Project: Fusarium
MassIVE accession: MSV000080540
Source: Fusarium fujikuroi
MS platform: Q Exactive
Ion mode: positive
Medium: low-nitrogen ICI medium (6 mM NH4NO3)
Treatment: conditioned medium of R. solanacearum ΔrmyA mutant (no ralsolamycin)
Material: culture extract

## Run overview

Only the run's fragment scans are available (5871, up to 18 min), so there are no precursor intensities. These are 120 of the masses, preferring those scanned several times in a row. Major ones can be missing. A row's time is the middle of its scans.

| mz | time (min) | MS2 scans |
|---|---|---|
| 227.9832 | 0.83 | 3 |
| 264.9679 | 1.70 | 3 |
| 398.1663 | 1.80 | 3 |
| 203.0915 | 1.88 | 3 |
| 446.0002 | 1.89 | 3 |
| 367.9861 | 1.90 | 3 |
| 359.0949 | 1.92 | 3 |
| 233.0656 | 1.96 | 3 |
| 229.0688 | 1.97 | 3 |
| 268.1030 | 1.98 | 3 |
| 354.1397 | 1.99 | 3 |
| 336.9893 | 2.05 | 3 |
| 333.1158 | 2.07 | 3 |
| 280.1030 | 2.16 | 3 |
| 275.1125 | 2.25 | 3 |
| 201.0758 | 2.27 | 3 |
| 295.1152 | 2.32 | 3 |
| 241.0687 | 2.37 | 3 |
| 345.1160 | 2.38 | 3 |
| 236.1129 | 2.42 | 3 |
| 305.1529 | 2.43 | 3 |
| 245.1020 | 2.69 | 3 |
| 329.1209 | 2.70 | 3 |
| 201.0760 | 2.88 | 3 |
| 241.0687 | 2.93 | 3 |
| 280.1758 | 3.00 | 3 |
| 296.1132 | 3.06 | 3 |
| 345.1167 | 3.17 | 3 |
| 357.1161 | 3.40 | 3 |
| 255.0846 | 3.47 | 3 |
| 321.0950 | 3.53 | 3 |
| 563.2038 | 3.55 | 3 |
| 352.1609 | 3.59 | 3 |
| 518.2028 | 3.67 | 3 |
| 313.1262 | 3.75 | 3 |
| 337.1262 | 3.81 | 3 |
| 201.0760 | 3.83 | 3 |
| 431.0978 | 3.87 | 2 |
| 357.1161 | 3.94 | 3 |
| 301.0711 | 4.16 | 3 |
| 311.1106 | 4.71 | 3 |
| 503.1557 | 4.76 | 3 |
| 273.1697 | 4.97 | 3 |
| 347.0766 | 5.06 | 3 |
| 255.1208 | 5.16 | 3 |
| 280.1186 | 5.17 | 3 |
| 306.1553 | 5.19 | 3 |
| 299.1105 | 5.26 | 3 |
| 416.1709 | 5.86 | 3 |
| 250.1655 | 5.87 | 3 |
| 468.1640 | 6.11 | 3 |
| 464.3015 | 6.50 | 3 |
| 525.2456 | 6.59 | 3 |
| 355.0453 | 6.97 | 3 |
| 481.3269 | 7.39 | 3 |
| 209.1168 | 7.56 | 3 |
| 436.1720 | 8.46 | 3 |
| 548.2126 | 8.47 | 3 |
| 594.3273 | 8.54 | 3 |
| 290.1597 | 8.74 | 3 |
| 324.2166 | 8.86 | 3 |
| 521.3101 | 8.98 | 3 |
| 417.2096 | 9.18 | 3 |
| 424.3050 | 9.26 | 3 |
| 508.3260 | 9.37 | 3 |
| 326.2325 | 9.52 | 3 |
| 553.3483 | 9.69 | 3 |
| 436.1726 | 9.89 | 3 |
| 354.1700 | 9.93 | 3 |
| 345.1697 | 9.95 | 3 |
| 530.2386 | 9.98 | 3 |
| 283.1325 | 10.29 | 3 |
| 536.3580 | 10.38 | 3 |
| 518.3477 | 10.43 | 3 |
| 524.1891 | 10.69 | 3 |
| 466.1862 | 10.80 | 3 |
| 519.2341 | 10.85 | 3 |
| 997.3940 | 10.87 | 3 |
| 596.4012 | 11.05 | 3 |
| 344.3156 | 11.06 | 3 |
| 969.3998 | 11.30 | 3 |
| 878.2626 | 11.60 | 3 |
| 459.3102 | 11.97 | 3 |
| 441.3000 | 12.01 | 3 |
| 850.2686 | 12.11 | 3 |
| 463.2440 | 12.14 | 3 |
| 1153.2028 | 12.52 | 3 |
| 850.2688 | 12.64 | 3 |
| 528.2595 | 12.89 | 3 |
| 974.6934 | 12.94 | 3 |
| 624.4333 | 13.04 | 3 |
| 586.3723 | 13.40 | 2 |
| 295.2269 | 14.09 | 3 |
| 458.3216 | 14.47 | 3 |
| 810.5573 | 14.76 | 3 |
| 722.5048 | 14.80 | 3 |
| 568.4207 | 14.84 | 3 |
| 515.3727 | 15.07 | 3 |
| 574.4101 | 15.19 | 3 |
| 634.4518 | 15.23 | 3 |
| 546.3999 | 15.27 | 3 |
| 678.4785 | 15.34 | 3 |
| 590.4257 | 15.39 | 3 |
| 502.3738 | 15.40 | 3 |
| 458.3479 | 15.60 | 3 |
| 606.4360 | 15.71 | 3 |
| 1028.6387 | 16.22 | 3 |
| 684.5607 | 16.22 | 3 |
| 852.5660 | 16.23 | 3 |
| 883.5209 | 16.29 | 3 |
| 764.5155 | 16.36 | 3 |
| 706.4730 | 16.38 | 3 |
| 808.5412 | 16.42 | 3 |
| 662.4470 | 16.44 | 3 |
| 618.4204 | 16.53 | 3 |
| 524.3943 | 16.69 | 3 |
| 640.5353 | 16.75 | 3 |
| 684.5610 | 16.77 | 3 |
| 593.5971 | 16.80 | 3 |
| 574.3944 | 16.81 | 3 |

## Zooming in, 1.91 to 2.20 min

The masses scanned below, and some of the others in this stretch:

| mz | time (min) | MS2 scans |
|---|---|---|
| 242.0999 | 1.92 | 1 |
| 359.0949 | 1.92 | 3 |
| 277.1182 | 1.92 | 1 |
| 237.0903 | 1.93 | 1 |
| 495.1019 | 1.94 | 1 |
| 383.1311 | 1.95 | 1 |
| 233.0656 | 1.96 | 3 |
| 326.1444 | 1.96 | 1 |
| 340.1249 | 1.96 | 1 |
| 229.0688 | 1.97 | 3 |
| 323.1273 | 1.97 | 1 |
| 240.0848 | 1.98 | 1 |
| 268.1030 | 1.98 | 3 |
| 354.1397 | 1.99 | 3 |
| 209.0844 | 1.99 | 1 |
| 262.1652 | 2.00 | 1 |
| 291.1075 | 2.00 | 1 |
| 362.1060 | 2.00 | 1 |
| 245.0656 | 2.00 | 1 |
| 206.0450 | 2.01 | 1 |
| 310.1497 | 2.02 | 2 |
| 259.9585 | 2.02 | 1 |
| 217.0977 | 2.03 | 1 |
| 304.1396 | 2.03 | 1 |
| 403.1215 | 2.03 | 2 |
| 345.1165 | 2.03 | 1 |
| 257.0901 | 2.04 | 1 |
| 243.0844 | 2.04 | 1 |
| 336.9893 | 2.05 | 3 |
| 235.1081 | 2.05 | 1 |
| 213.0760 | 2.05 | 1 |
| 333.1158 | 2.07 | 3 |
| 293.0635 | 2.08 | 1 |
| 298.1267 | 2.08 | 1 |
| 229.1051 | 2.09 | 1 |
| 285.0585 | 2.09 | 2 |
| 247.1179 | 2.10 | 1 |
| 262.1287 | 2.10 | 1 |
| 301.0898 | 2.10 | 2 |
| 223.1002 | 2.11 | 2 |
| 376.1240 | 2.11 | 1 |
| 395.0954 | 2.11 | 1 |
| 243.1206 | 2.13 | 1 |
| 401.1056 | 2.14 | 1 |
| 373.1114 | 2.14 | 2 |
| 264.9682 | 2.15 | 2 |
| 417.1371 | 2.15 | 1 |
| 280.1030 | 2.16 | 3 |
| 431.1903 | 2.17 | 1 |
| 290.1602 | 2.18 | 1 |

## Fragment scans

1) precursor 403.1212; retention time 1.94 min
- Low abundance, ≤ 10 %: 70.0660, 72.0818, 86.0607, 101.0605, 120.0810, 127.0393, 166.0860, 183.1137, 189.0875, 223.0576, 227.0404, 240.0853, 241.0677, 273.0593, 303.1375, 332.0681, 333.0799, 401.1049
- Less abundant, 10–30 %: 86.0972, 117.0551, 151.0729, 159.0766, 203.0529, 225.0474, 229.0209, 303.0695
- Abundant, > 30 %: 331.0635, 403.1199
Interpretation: Precursor loses C6H12O6 to 223.0576. Small ions: 159.0766 C6H11N2O3+, 127.0393 C6H7O3+, 120.0810 C8H10N+, 117.0551 C5H9O3+, 101.0605 C5H9O2+, 86.0972 C5H12N+, 86.0607 C4H8NO+, 72.0818 C4H10N+, 70.0660 C4H8N+. No confident formula. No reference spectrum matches.

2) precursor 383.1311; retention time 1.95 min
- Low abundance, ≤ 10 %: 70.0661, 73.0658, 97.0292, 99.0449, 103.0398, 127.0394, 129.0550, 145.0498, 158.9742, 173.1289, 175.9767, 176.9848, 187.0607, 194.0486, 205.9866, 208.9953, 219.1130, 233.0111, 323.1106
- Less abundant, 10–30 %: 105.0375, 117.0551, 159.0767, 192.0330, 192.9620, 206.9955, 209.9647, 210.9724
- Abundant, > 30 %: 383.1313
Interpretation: Precursor loses C2H4O2 to 323.1106. Small ions: 159.0767 C6H11N2O3+, 129.0550 C6H9O3+, 127.0394 C6H7O3+, 117.0551 C5H9O3+, 103.0398 C4H7O3+, 99.0449 C5H7O2+, 97.0292 C5H5O2+, 73.0658 C4H9O+, 70.0661 C4H8N+. No confident formula. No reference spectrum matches.

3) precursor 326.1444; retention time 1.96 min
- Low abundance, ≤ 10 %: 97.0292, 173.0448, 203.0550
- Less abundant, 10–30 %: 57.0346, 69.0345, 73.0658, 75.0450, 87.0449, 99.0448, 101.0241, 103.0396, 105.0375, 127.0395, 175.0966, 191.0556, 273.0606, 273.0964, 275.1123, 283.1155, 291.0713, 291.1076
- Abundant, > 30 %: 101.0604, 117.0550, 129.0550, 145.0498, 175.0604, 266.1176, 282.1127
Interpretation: Likely formula C12H20O9 ([M+NH4]+, ion C12H24NO9+). Confidence 0.85.
Peak assignments: 291.1076 C12H19O8+ (H2O + NH3 lost); 191.0556 C7H11O6+; 175.0966 C8H15O4+; 175.0604 C7H11O5+; 173.0448 C7H9O5+; 145.0498 C6H9O4+; 129.0550 C6H9O3+; 127.0395 C6H7O3+; 117.0550 C5H9O3+; 103.0396 C4H7O3+; 101.0604 C5H9O2+; 101.0241 C4H5O3+; 99.0448 C5H7O2+; 97.0292 C5H5O2+; 87.0449 C4H7O2+; 75.0450 C3H7O2+; 73.0658 C4H9O+; 69.0345 C4H5O+; 57.0346 C3H5O+

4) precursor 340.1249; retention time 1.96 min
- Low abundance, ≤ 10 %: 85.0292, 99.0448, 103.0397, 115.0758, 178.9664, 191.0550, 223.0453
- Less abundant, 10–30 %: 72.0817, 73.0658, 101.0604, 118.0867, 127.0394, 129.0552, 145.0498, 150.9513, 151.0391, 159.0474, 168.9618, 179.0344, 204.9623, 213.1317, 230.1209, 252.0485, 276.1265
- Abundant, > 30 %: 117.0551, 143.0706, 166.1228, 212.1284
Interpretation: Tentative composition C12H22NO10+. A better scan would help confirm this. Confidence 0.65.
Peak assignments: 223.0453 C7H11O8+; 191.0550 C7H11O6+; 179.0344 C9H7O4+; 166.1228 C10H16NO+; 151.0391 C8H7O3+; 145.0498 C6H9O4+; 143.0706 C7H11O3+; 129.0552 C6H9O3+; 127.0394 C6H7O3+; 117.0551 C5H9O3+; 115.0758 C6H11O2+; 103.0397 C4H7O3+; 101.0604 C5H9O2+; 99.0448 C5H7O2+; 85.0292 C4H5O2+; 73.0658 C4H9O+

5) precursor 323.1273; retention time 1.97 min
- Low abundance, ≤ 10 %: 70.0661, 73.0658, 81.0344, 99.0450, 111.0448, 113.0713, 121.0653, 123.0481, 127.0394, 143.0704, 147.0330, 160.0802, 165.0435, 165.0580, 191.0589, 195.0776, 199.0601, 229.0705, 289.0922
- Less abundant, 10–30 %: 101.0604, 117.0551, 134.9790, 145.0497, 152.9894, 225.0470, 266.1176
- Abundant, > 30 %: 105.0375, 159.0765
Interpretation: Small ions: 159.0765 C6H11N2O3+, 127.0394 C6H7O3+, 121.0653 C8H9O+, 117.0551 C5H9O3+, 113.0713 C5H9N2O+, 111.0448 C6H7O2+, 101.0604 C5H9O2+, 99.0450 C5H7O2+, 81.0344 C5H5O+, 73.0658 C4H9O+, 70.0661 C4H8N+. Tentative formulas, best first: C12H23N2O6S+ 0.12. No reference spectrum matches.

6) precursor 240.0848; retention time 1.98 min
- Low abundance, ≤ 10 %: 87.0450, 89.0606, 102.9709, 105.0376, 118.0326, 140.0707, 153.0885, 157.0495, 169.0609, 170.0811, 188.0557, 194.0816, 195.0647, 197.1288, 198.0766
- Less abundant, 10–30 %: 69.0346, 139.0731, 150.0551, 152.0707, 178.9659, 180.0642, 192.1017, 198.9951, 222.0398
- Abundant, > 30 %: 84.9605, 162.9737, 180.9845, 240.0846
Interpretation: Precursor loses C2H4O2 to 180.0642. Small ions: 169.0609 C7H9N2O3+, 89.0606 C4H9O2+, 87.0450 C4H7O2+. No confident formula. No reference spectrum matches.

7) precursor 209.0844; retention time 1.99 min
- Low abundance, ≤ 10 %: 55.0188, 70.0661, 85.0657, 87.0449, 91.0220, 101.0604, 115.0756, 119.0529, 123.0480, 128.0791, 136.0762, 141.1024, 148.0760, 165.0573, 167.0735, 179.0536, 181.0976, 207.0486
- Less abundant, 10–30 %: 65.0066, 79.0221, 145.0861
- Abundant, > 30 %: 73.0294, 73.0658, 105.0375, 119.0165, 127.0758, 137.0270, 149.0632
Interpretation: Tentative composition C8H17O4S+. Confidence 0.51.
Peak assignments: 167.0735 C6H15O3S+ (C2H2O lost); 149.0632 C6H13O2S+ (C2H4O2 lost); 145.0861 C7H13O3+ (CH4OS lost); 137.0270 C4H9O3S+ (C4H8O lost); 127.0758 C7H11O2+; 123.0480 C4H11O2S+ (C4H6O2 lost); 119.0529 C5H11OS+ (C3H6O3 lost); 119.0165 C4H7O2S+ (C4H10O2 lost); 115.0756 C6H11O2+ (C2H6O2S lost); 105.0375 C4H9OS+; 101.0604 C5H9O2+; 91.0220 C3H7OS+; 87.0449 C4H7O2+; 85.0657 C5H9O+; 79.0221 C2H7OS+; 73.0658 C4H9O+; 73.0294 C3H5O2+; 65.0066 CH5OS+; 55.0188 C3H3O+

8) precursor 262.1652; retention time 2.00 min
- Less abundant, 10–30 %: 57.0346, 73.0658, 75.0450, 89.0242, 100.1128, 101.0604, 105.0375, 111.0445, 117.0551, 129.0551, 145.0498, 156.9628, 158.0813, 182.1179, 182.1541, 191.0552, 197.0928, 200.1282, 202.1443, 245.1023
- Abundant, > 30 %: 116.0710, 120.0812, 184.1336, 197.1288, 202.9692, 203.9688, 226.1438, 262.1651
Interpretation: Tentative composition C12H24NO5+. Confidence 0.81.
Peak assignments: 262.1651 C12H24NO5+ (precursor); 226.1438 C12H20NO3+ (2 H2O lost); 202.1443 C10H20NO3+ (C2H4O2 lost); 200.1282 C10H18NO3+ (C2H6O2 lost); 184.1336 C10H18NO2+ (C2H6O3 lost); 182.1541 C11H20NO+ (CH4O4 lost); 182.1179 C10H16NO2+; 158.0813 C7H12NO3+; 145.0498 C6H9O4+; 129.0551 C6H9O3+; 120.0812 C8H10N+; 117.0551 C5H9O3+; 116.0710 C5H10NO2+; 111.0445 C6H7O2+; 101.0604 C5H9O2+; 100.1128 C6H14N+; 89.0242 C3H5O3+; 75.0450 C3H7O2+; 73.0658 C4H9O+; 57.0346 C3H5O+

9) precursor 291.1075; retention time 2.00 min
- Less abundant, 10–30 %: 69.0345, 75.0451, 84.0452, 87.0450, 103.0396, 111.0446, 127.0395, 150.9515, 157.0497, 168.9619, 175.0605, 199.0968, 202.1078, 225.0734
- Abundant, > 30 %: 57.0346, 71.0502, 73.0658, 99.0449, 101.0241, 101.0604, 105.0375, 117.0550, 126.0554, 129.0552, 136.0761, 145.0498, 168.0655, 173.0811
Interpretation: Comes out with scan 3, and the two masses fit one molecule, C12H20O9, as [M+NH4]+ there and [M+H-H2O]+ here. That would make the ion C12H19O8+.
Peak assignments: 199.0968 C10H15O4+ (C2H4O4 lost); 175.0605 C7H11O5+; 173.0811 C8H13O4+; 157.0497 C7H9O4+; 145.0498 C6H9O4+; 129.0552 C6H9O3+; 127.0395 C6H7O3+; 117.0550 C5H9O3+; 111.0446 C6H7O2+; 103.0396 C4H7O3+; 101.0604 C5H9O2+; 101.0241 C4H5O3+; 99.0449 C5H7O2+; 87.0450 C4H7O2+; 75.0451 C3H7O2+; 73.0658 C4H9O+; 71.0502 C4H7O+; 69.0345 C4H5O+; 57.0346 C3H5O+

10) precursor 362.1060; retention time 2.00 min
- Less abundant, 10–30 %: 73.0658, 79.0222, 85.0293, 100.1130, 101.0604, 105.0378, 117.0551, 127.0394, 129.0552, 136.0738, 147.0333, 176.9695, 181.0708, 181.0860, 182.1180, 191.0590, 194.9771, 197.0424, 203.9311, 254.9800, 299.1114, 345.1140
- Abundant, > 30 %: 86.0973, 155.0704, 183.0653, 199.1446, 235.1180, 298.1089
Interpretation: Tentative composition C12H21NNaO10+. This ion alone may not settle the call. Confidence 0.54.
Peak assignments: 235.1180 C10H19O6+; 197.0424 C7H10NaO5+; 191.0590 C10H9NO3+•; 183.0653 C9H11O4+; 182.1180 C10H16NO2+; 181.0860 C10H13O3+; 181.0708 C6H13O6+; 155.0704 C8H11O3+; 136.0738 C6H11NNaO+; 129.0552 C6H9O3+; 127.0394 C6H7O3+; 117.0551 C5H9O3+; 101.0604 C5H9O2+; 100.1130 C6H14N+; 86.0973 C5H12N+; 85.0293 C4H5O2+; 73.0658 C4H9O+

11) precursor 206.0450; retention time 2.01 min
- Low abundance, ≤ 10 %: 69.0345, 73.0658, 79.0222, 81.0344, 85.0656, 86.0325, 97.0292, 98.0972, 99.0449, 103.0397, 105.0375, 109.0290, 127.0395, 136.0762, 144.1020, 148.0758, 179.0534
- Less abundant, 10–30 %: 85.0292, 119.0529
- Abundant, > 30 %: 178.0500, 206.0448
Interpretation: Precursor loses CO to 178.0500. Tentative formulas, best first: C10H8NO4+ 0.92. The first would be C10H7NO4 as [M+H]+. If C10H8NO4+: fragment formulas: 178.0500 C9H8NO3+, 109.0290 C6H5O2+, 97.0292 C5H5O2+, 85.0292 C4H5O2+, 81.0344 C5H5O+, 69.0345 C4H5O+. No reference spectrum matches.

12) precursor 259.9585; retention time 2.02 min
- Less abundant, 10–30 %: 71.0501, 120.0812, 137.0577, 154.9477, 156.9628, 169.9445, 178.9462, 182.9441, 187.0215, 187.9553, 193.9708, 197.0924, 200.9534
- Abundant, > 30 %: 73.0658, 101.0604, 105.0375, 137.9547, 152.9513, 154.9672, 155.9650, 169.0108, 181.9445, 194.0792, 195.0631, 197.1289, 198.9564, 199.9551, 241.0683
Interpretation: No confident formula. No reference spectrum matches.

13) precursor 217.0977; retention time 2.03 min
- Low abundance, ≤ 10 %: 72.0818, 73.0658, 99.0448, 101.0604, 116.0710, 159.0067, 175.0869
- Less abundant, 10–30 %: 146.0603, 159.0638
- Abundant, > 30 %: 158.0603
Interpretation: The ion is C12H13N2O2+. Confidence 1.00.
Peak assignments: 175.0869 C10H11N2O+ (C2H2O lost); 158.0603 C10H8NO+ (C2H5NO lost); 146.0603 C9H8NO+ (C3H5NO lost); 101.0604 C5H9O2+; 99.0448 C5H7O2+; 73.0658 C4H9O+
Candidates, with the chance of each: Bacilsubteramide A, CC(=O)NCCC1(O)C(=O)Nc2ccccc21 as [M+H-H2O]+ (17%); CC(=O)NCC=C1C(=O)Nc2ccccc21 as [M+H]+ (in silico) (3%); none of these (80%)

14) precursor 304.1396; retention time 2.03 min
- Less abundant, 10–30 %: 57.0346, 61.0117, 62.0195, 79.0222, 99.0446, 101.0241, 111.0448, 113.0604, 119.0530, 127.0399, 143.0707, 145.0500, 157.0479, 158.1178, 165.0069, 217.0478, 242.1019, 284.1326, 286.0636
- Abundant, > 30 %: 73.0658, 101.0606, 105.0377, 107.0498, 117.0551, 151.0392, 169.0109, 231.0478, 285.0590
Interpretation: Likely formula C13H18O7 ([M+NH4]+, ion C13H22NO7+). Confidence 0.76.
Peak assignments: 158.1178 C8H16NO2+; 151.0392 C8H7O3+; 145.0500 C6H9O4+; 143.0707 C7H11O3+; 127.0399 C6H7O3+; 117.0551 C5H9O3+; 113.0604 C6H9O2+; 111.0448 C6H7O2+; 107.0498 C7H7O+; 101.0606 C5H9O2+; 101.0241 C4H5O3+; 99.0446 C5H7O2+; 73.0658 C4H9O+; 57.0346 C3H5O+

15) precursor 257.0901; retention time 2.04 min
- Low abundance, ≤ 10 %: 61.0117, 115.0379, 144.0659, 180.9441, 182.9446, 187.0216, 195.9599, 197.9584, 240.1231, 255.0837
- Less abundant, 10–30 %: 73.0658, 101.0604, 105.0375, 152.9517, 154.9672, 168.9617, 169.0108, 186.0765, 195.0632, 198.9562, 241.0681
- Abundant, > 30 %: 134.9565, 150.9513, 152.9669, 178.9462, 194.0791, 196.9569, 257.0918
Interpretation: The ion is C12H14N2NaO3+. This ion alone may not settle the call. Some main peaks are unassigned, so the spectrum may be mixed.

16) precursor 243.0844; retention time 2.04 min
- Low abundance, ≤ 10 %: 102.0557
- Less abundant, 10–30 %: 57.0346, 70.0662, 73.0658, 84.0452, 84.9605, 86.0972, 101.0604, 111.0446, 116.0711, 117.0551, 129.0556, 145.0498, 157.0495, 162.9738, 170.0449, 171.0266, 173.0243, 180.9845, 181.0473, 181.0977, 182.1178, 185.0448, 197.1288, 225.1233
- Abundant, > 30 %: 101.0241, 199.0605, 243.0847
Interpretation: Small ions: 129.0556 C6H9O3+, 117.0551 C5H9O3+, 102.0557 C4H8NO2+, 101.0604 C5H9O2+, 101.0241 C4H5O3+, 84.0452 C4H6NO+, 73.0658 C4H9O+, 70.0662 C4H8N+. No confident formula. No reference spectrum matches.

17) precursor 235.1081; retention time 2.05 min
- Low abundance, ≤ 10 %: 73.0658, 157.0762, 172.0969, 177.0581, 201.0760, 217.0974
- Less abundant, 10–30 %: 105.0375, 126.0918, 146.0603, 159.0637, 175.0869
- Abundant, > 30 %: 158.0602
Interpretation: Tentatively Bacilsubteramide A, CC(=O)NCCC1(O)C(=O)Nc2ccccc21 (C12H14N2O3, [M+H]+). Confidence 0.69.
Peak assignments: 217.0974 C12H13N2O2+ (H2O lost); 175.0869 C10H11N2O+ (C2H4O2 lost); 158.0602 C10H8NO+ (C2H7NO2 lost); 157.0762 C10H9N2+ (C2H6O3 lost); 146.0603 C9H8NO+ (C3H7NO2 lost); 126.0918 C7H12NO+; 73.0658 C4H9O+
Candidates for C12H14N2O3 [M+H]+, with the chance of each: Bacilsubteramide A, CC(=O)NCCC1(O)C(=O)Nc2ccccc21 (69%); none of these (31%)

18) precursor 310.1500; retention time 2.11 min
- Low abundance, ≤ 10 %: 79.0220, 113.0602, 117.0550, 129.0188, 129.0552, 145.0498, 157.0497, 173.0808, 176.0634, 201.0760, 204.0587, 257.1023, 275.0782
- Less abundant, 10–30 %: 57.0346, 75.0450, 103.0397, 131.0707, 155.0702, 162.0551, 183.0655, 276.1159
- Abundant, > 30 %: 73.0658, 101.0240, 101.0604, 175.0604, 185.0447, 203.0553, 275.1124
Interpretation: Tentative composition C12H24NO8+. Confidence 0.79.
Peak assignments: 275.1124 C12H19O7+ (H2O + NH3 lost); 257.1023 C12H17O6+ (2 H2O + NH3 lost); 201.0760 C9H13O5+; 183.0655 C9H11O4+; 175.0604 C7H11O5+; 173.0808 C8H13O4+; 162.0551 C9H8NO2+; 157.0497 C7H9O4+; 155.0702 C8H11O3+; 145.0498 C6H9O4+; 131.0707 C6H11O3+; 129.0552 C6H9O3+; 129.0188 C5H5O4+; 117.0550 C5H9O3+; 113.0602 C6H9O2+; 103.0397 C4H7O3+; 101.0604 C5H9O2+; 101.0240 C4H5O3+; 75.0450 C3H7O2+; 73.0658 C4H9O+; 57.0346 C3H5O+

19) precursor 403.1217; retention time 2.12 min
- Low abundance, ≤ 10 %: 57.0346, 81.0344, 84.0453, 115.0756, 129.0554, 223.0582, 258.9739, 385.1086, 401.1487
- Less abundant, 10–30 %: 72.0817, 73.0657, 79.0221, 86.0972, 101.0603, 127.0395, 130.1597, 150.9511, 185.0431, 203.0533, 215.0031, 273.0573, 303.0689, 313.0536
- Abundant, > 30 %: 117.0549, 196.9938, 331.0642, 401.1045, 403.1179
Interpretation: Precursor loses C6H12O6 to 223.0582. Small ions: 130.1597 C8H20N+, 129.0554 C6H9O3+, 127.0395 C6H7O3+, 117.0549 C5H9O3+, 101.0603 C5H9O2+, 86.0972 C5H12N+, 84.0453 C4H6NO+, 81.0344 C5H5O+, 73.0657 C4H9O+, 72.0817 C4H10N+. No confident formula. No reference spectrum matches.

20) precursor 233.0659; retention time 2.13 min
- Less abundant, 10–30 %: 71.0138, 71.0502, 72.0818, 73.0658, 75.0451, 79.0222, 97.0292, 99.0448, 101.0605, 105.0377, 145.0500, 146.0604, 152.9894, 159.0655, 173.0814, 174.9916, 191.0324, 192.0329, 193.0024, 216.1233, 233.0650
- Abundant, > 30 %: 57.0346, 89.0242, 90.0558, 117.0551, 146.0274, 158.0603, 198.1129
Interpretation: Precursor loses C6H10O5 to 71.0138, C6H8O6 to 57.0346. Small ions: 117.0551 C5H9O3+, 101.0605 C5H9O2+, 99.0448 C5H7O2+, 97.0292 C5H5O2+, 90.0558 C3H8NO2+, 89.0242 C3H5O3+, 75.0451 C3H7O2+, 73.0658 C4H9O+, 71.0502 C4H7O+. No confident formula. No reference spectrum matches.

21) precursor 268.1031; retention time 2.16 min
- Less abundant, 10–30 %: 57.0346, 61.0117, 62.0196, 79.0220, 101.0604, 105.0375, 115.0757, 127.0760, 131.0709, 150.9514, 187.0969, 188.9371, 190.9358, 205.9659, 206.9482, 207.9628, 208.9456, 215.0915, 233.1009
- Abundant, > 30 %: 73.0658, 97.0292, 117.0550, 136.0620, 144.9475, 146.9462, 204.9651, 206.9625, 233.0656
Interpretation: Precursor loses C5H8O4 to 136.0620. Small ions: 131.0709 C6H11O3+, 117.0550 C5H9O3+, 101.0604 C5H9O2+, 73.0658 C4H9O+. No confident formula. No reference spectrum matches.

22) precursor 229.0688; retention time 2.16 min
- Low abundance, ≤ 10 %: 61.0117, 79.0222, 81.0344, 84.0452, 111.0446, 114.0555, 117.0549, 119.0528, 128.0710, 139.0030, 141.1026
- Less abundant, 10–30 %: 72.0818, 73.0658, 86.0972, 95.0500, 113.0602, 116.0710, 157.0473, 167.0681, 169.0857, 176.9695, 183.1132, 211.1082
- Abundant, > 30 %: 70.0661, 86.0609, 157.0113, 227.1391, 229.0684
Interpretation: Small ions: 117.0549 C5H9O3+, 113.0602 C6H9O2+, 86.0609 C4H8NO+, 84.0452 C4H6NO+, 73.0658 C4H9O+, 70.0661 C4H8N+. No confident formula. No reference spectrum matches.

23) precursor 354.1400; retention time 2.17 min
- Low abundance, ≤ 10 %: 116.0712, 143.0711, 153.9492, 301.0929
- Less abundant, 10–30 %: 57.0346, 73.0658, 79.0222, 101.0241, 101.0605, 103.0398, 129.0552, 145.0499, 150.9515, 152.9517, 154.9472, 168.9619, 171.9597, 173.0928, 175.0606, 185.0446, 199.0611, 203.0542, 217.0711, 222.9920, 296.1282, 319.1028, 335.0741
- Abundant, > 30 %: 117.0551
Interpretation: Likely formula C13H20O10 ([M+NH4]+, ion C13H24NO10+). A better scan would help confirm this. Confidence 0.89.
Peak assignments: 319.1028 C13H19O9+ (H2O + NH3 lost); 301.0929 C13H17O8+ (2 H2O + NH3 lost); 217.0711 C9H13O6+; 185.0446 C8H9O5+; 175.0606 C7H11O5+; 145.0499 C6H9O4+; 143.0711 C7H11O3+; 129.0552 C6H9O3+; 117.0551 C5H9O3+; 103.0398 C4H7O3+; 101.0605 C5H9O2+; 101.0241 C4H5O3+; 73.0658 C4H9O+; 57.0346 C3H5O+

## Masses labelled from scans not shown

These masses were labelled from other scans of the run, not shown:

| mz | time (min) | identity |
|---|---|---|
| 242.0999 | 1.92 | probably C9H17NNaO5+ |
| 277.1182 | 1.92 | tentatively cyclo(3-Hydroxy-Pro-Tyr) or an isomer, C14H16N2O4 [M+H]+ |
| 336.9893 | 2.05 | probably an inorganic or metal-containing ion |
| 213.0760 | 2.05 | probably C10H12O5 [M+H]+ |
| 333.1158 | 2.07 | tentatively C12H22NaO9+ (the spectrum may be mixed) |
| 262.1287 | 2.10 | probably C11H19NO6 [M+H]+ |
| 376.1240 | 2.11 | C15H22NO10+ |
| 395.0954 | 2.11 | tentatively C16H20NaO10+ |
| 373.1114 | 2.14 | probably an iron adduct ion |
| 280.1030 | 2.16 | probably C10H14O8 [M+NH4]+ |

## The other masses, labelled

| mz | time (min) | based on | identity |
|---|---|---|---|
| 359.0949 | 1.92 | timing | probably [M+Na]+ of the molecule that gives 354.1397 (C13H20O10) |
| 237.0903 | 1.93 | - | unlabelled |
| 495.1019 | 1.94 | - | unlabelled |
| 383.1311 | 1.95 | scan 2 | unlabelled |
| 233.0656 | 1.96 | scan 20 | unlabelled |
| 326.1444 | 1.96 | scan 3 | probably C12H20O9 [M+NH4]+ |
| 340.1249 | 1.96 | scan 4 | tentatively C12H22NO10+ |
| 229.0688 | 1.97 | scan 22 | unlabelled |
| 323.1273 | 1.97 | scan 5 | unlabelled |
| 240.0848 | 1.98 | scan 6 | unlabelled |
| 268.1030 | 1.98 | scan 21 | unlabelled |
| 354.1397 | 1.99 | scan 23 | probably C13H20O10 [M+NH4]+ |
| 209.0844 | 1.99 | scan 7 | tentatively C8H17O4S+ |
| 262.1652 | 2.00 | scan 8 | tentatively C12H24NO5+ |
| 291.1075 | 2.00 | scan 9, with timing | probably [M+H-H2O]+ of the molecule that gives 326.1444 (C12H20O9) |
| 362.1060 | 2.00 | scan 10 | tentatively C12H21NNaO10+ |
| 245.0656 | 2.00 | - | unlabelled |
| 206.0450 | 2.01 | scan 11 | unlabelled |
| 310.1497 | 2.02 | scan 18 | tentatively C12H24NO8+ |
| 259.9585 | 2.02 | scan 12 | unlabelled |
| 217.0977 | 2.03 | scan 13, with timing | probably [M+H-H2O]+ of the molecule that gives 235.1081 (tentatively Bacilsubteramide A) |
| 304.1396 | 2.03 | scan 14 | probably C13H18O7 [M+NH4]+ |
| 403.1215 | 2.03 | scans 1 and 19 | unlabelled |
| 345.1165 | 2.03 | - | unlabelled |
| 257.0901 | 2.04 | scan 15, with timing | probably [M+Na]+ of the molecule that gives 235.1081 (tentatively Bacilsubteramide A) |
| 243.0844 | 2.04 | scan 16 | unlabelled |
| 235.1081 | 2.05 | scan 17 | tentatively Bacilsubteramide A, C12H14N2O3 [M+H]+ |
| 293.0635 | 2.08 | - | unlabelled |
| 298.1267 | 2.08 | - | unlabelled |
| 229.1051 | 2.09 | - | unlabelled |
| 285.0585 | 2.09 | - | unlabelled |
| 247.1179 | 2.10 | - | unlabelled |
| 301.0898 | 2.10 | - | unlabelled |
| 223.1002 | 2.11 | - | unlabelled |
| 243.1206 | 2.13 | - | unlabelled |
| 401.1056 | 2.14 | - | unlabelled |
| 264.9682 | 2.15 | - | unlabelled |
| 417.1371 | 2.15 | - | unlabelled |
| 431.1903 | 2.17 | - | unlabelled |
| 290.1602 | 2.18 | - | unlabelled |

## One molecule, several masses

- At 1.96 min, 2 masses probably come from one molecule, C12H20O9: 326.1444 [M+NH4]+ and 291.1075 [M+H-H2O]+.
- At 1.99 min, 2 masses probably come from one molecule, C13H20O10: 354.1397 [M+NH4]+ and 359.0949 [M+Na]+.
- At 2.05 min, 3 masses probably come from one molecule, tentatively Bacilsubteramide A (C12H14N2O3): 235.1081 [M+H]+, 257.0901 [M+Na]+ and 217.0977 [M+H-H2O]+.